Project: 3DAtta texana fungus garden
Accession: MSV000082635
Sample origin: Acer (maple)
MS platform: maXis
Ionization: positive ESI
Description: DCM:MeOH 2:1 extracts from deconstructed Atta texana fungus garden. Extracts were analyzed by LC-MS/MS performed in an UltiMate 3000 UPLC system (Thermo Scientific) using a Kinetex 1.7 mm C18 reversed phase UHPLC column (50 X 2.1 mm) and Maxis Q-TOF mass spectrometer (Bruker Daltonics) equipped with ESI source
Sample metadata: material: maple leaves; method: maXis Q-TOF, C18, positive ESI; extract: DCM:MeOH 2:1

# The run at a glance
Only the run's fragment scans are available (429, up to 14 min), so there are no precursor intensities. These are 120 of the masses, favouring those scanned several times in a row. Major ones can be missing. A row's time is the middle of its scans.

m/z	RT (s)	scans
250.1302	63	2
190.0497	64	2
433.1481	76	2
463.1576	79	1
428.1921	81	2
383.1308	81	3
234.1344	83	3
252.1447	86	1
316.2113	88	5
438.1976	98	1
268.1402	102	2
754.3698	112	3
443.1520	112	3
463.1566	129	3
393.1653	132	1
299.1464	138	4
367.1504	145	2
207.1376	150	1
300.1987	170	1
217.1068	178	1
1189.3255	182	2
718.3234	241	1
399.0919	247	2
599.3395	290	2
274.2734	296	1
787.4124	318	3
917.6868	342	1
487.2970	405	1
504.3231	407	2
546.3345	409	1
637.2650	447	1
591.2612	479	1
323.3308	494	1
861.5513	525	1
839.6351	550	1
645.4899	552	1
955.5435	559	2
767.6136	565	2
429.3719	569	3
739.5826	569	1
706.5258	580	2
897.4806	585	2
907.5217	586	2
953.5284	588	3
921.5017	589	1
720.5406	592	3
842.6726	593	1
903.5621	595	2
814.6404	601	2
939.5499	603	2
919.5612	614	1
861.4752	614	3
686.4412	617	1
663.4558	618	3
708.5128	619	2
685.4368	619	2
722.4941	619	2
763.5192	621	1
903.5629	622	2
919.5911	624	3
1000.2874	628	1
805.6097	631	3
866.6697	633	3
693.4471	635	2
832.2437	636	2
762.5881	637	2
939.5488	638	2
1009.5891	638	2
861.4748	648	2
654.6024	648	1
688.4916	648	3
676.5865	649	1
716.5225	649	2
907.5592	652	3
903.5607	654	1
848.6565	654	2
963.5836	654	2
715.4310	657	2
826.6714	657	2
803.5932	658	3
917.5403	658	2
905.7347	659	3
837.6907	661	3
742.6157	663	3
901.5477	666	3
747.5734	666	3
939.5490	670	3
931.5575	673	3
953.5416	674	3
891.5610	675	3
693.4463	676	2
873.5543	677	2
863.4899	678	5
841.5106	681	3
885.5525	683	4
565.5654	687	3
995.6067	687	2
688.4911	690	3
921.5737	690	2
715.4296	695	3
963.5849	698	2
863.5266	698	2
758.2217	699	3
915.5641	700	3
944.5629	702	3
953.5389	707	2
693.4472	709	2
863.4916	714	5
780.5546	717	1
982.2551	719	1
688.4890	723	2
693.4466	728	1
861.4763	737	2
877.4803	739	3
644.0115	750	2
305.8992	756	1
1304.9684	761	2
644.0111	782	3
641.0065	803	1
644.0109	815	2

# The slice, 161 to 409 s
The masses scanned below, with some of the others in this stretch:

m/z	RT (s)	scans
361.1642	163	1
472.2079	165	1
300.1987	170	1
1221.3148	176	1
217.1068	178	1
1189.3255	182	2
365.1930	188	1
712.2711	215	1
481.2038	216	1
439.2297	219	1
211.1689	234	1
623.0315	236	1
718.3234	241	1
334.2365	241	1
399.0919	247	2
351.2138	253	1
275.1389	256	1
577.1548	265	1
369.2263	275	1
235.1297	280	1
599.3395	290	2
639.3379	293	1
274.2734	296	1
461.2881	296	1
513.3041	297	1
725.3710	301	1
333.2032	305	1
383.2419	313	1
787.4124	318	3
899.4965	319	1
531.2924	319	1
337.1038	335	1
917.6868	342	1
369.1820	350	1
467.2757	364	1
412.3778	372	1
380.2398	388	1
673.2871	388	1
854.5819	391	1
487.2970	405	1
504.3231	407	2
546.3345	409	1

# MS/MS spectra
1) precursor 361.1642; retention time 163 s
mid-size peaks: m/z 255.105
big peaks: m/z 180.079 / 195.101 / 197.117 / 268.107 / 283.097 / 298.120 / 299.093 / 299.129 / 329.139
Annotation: Likely formula C20H24O6 ([M+H]+, ion C20H25O6+).
Structure candidates for C20H24O6 [M+H]+, most likely first: 0.19 COc1cc(C=Cc2cc(OC)c(OC)c(OC)c2)cc(OC)c1OC | 0.08 COc1cc(C=Cc2ccc(OC)c(OC)c2OC)cc(OC)c1OC | 0.06 1,2,3,5,6,7-hexamethoxy-9,10-dihydroanthracene, COc1cc2c(c(OC)c1OC)Cc1cc(OC)c(OC)c(OC)c1C2 | 0.05 1,2,3,6,7,8-hexamethoxy-9,10-dihydroanthracene, COc1cc2c(c(OC)c1OC)Cc1c(cc(OC)c(OC)c1OC)C2 | 0.04 COCOc1cc(C=Cc2cc(OC)c(OC)c(OC)c2)ccc1OC | 0.58 other

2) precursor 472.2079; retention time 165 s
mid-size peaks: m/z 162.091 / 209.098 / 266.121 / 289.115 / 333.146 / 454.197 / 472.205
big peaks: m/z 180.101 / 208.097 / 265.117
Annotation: The ion is C24H30N3O7+.

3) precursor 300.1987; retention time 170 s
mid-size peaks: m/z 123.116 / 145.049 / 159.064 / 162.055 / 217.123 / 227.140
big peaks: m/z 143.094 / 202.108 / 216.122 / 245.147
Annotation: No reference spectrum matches. Formula: undetermined. Fragments with one fitting formula: 123.116 C9H15+.

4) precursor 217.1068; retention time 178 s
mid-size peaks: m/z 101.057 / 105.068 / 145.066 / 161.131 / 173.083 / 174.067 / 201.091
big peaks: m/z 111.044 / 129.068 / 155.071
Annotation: Ion formula probably C10H17O5+.

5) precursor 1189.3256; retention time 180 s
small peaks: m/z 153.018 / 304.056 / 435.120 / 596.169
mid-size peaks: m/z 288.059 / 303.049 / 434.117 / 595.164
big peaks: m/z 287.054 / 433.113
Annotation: The ion is C54H61O30+. Likely class: Flavonoids.

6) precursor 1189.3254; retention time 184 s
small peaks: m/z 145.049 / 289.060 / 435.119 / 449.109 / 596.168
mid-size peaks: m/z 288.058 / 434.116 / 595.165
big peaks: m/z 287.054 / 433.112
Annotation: The ion is C54H61O30+. Likely class: Flavonoids.

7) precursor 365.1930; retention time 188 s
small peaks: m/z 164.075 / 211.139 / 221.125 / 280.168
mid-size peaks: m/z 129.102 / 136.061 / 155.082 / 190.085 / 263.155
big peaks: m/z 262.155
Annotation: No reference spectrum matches. Formula: undetermined.

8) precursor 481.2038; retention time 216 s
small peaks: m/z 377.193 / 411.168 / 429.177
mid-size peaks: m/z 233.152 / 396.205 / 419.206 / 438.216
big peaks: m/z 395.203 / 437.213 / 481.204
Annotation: Likely formula C22H34O10 ([M+Na]+, ion C22H34NaO10+).

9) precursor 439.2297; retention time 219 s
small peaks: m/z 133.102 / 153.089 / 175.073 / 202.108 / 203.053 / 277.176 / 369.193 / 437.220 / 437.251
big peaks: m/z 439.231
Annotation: Ion formula probably C21H36NaO8+.

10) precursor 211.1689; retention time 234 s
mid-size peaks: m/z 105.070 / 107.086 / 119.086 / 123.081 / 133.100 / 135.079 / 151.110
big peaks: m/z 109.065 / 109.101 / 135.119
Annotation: The ion is C13H23O2+.

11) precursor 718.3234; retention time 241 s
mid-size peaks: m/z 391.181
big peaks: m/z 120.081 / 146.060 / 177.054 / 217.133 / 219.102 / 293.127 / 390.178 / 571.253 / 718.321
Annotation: Ion formula probably C41H44N5O7+.

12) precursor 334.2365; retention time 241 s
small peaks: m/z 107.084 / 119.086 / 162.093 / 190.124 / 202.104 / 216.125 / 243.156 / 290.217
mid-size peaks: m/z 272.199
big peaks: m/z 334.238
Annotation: Ion formula probably C20H32NO3+.

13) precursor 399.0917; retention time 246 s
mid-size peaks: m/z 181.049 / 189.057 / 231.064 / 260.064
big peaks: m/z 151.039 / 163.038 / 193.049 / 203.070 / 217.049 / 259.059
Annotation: Ion formula probably C17H19O11+.

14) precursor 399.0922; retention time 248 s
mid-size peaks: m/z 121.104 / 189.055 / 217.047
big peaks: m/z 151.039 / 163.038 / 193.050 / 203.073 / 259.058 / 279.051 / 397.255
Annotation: Ion formula probably C17H19O11+.

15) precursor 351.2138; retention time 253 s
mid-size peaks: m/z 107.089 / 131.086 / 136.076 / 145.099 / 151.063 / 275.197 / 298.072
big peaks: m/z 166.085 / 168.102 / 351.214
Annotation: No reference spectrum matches. Formula: undetermined. Fragments with one fitting formula: 136.076 C8H10NO+, 131.086 C10H11+. Possible markers: 136.076 (tyrosine immonium).

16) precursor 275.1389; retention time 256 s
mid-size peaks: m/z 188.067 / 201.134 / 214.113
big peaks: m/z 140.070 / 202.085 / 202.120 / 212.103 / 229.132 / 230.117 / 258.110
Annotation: Likely formula C15H18N2O3 ([M+H]+, ion C15H19N2O3+).

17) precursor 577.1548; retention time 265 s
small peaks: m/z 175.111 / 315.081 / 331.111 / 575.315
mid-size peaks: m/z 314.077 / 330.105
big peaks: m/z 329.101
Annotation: Likely formula C27H28O14 ([M+H]+, ion C27H29O14+).

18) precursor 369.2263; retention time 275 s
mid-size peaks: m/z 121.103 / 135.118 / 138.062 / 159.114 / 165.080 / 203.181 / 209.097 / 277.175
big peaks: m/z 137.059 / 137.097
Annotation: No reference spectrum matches. Formula: undetermined. Fragments with one fitting formula: 137.097 C9H13O+.

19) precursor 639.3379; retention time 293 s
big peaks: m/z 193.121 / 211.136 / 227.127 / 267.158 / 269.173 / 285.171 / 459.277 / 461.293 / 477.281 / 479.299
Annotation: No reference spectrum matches. Formula: undetermined. Neutral losses: C6H12O6 to 459.277.

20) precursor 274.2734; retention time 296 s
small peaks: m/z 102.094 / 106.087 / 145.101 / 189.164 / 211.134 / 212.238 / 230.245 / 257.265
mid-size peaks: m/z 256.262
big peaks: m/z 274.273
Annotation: Likely formula C16H35NO2 ([M+H]+, ion C16H36NO2+).
Structure candidates, most likely first: 0.09 Palmitic acid, CCCCCCCCCCCCCCCC(=O)O as [M+NH4]+ | 0.07 Lauryldiethanolamine, CCCCCCCCCCCCN(CCO)CCO as [M+H]+ | 0.84 other

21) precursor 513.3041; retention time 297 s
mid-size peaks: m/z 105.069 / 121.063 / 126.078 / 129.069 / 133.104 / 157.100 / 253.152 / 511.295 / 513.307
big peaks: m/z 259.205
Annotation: Ion formula probably C27H45O9+. Some main peaks are unassigned, so the spectrum may be mixed.

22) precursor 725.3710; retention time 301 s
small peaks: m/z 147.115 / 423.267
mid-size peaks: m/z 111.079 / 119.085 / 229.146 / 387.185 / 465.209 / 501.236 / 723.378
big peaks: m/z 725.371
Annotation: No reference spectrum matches. Formula: undetermined. Fragments with one fitting formula: 119.085 C9H11+.

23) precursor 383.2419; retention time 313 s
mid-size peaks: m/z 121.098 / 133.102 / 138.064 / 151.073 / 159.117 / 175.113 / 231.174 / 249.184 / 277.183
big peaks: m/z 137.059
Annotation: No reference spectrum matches. Formula: undetermined. Fragments with one fitting formula: 159.117 C12H15+.

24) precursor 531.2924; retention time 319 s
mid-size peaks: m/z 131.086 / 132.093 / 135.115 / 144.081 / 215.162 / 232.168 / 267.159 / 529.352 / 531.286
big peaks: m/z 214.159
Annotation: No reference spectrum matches. Formula: undetermined. Fragments with one fitting formula: 144.081 C10H10N+, 131.086 C10H11+.

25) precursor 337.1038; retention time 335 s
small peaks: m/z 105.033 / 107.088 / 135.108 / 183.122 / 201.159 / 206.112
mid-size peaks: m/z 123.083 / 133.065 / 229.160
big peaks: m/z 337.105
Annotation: Ion formula probably C18H18NaO5+.

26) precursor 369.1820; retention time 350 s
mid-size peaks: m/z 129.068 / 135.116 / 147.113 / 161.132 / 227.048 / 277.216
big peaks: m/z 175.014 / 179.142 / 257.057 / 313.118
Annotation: Ion formula probably C21H25N2O4+.

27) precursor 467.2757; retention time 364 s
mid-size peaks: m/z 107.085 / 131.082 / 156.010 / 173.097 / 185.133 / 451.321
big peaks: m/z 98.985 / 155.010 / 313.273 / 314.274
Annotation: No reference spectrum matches. Formula: undetermined. Fragments with one fitting formula: 107.085 C8H11+.

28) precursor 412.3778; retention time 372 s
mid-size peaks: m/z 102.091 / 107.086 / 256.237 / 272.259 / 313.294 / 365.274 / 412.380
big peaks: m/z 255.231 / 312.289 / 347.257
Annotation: Ion formula probably C25H50NO3+.

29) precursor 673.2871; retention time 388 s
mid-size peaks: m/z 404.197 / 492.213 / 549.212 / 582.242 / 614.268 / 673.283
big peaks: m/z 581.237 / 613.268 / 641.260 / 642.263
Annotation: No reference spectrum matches. Formula: undetermined. Neutral losses: CH4O to 641.260, C2H4O2 to 613.268.

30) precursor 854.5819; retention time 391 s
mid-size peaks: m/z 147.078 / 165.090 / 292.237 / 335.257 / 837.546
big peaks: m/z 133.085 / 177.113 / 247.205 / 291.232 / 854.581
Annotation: [M+NH4]+ of C43H80O15; a weak lead is CCCCCCCCCc1ccc(OCCOCCOCCOCCOCCOCCOCCOCCOCCOCCOCCOCCOCCOCCO)cc1 or something close to it.
Structure candidates for C43H80O15 [M+NH4]+, most likely first: 0.21 CCCCCCCCCc1ccc(OCCOCCOCCOCCOCCOCCOCCOCCOCCOCCOCCOCCOCCOCCO)cc1 | 0.04 CCC(C)CCC(CC)c1ccc(OCCOCCOCCOCCOCCOCCOCCOCCOCCOCCOCCOCCOCCOCCO)cc1 | 0.03 CCCCCCC(C)(C)c1ccc(OCCOCCOCCOCCOCCOCCOCCOCCOCCOCCOCCOCCOCCOCCO)cc1 | 0.72 other

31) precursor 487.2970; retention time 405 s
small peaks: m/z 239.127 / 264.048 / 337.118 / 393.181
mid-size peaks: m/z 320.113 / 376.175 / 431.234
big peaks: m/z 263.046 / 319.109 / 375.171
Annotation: [M+H]+ of C29H43O4P; best candidate, uncertain: CC(C)(C)c1cc2c(c(C(C)(C)C)c1)OP(=O)(O)Oc1c(cc(C(C)(C)C)cc1C(C)(C)C)C2. Likely class: Organic phosphoric acids and derivatives.
Structure candidates for C29H43O4P [M+H]+, most likely first: 0.53 CC(C)(C)c1cc2c(c(C(C)(C)C)c1)OP(=O)(O)Oc1c(cc(C(C)(C)C)cc1C(C)(C)C)C2 | 0.04 CC(C)(C)c1ccc2c(C(C)(C)C)c1Cc1c(C(C)(C)C)ccc(c1C(C)(C)C)OP(=O)(O)O2 | 0.04 COP1(=O)Oc2c(cc(C(C)(C)C)cc2C(C)(C)C)-c2cc(C(C)(C)C)cc(C(C)(C)C)c2O1 | 0.04 CC(C)(C)c1cc2c(c(C(C)(C)C)c1)Cc1c(cc(C(C)(C)C)cc1C(C)(C)C)OP(=O)(O)O2 | 0.35 other

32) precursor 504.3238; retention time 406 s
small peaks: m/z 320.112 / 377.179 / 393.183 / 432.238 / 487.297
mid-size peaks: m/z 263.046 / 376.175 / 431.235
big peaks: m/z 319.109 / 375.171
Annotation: Elutes with scan 31, and the two masses fit one molecule, C29H43O4P, as [M+H]+ there and [M+NH4]+ here. [M+NH4]+ of C29H43O4P; best candidate, uncertain: CC(C)(C)c1cc2c(c(C(C)(C)C)c1)OP(=O)(O)Oc1c(cc(C(C)(C)C)cc1C(C)(C)C)C2.
Structure candidates for C29H43O4P [M+NH4]+, most likely first: 0.61 CC(C)(C)c1cc2c(c(C(C)(C)C)c1)OP(=O)(O)Oc1c(cc(C(C)(C)C)cc1C(C)(C)C)C2 | 0.39 other

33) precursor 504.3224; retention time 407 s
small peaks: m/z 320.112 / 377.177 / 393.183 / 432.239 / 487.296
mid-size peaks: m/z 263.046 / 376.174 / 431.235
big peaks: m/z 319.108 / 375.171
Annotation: Comes out with scan 31, and the two masses fit one molecule, C29H43O4P, as [M+H]+ there and [M+NH4]+ here. [M+NH4]+ of C29H43O4P; best candidate, uncertain: CC(C)(C)c1cc2c(c(C(C)(C)C)c1)OP(=O)(O)Oc1c(cc(C(C)(C)C)cc1C(C)(C)C)C2.
Structure candidates for C29H43O4P [M+NH4]+, most likely first: 0.61 CC(C)(C)c1cc2c(c(C(C)(C)C)c1)OP(=O)(O)Oc1c(cc(C(C)(C)C)cc1C(C)(C)C)C2 | 0.39 other

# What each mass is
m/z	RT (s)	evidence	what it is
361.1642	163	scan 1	probably C20H24O6 [M+H]+
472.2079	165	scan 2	C24H30N3O7+
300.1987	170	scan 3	unassigned
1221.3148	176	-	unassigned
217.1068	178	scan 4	tentatively C10H17O5+
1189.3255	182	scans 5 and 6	C54H61O30+
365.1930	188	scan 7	unassigned
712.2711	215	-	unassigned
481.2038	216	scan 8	probably C22H34O10 [M+Na]+
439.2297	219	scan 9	tentatively C21H36NaO8+
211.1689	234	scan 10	C13H23O2+
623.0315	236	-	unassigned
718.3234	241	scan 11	tentatively C41H44N5O7+
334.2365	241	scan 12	tentatively C20H32NO3+
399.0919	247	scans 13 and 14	tentatively C17H19O11+
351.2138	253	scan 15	unassigned
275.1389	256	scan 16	probably C15H18N2O3 [M+H]+
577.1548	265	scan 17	probably C27H28O14 [M+H]+
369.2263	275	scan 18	unassigned
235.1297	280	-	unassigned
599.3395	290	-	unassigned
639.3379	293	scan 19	unassigned
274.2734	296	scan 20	probably C16H35NO2 [M+H]+
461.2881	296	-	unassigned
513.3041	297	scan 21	tentatively C27H45O9+ (the spectrum may be mixed)
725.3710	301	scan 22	unassigned
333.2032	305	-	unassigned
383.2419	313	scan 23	unassigned
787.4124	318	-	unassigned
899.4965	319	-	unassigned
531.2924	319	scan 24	unassigned
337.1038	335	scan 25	tentatively C18H18NaO5+
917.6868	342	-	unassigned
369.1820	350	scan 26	tentatively C21H25N2O4+
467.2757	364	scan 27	unassigned
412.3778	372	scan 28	tentatively C25H50NO3+
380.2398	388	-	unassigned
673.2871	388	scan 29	unassigned
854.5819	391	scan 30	tentatively CCCCCCCCCc1ccc(OCCOCCOCCOCCOCCOCCOCCOCCOCCOCCOCCOCCOCCOCCO)cc1 or an isomer, C43H80O15 [M+NH4]+, usually a lab contaminant
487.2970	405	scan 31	tentatively CC(C)(C)c1cc2c(c(C(C)(C)C)c1)OP(=O)(O)Oc1c(cc(C(C)(C)C)cc1C(C)(C)C)C2, C29H43O4P [M+H]+, usually a lab contaminant
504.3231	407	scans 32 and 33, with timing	probably [M+NH4]+ of the molecule that gives 487.2970 (C29H43O4P), usually a lab contaminant
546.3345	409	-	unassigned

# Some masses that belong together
- At 405 s, 2 masses probably come from one molecule, tentatively CC(C)(C)c1cc2c(c(C(C)(C)C)c1)OP(=O)(O)Oc1c(cc(C(C)(C)C)cc1C(C)(C)C)C2 (C29H43O4P), usually a lab contaminant: 487.2970 [M+H]+ and 504.3231 [M+NH4]+.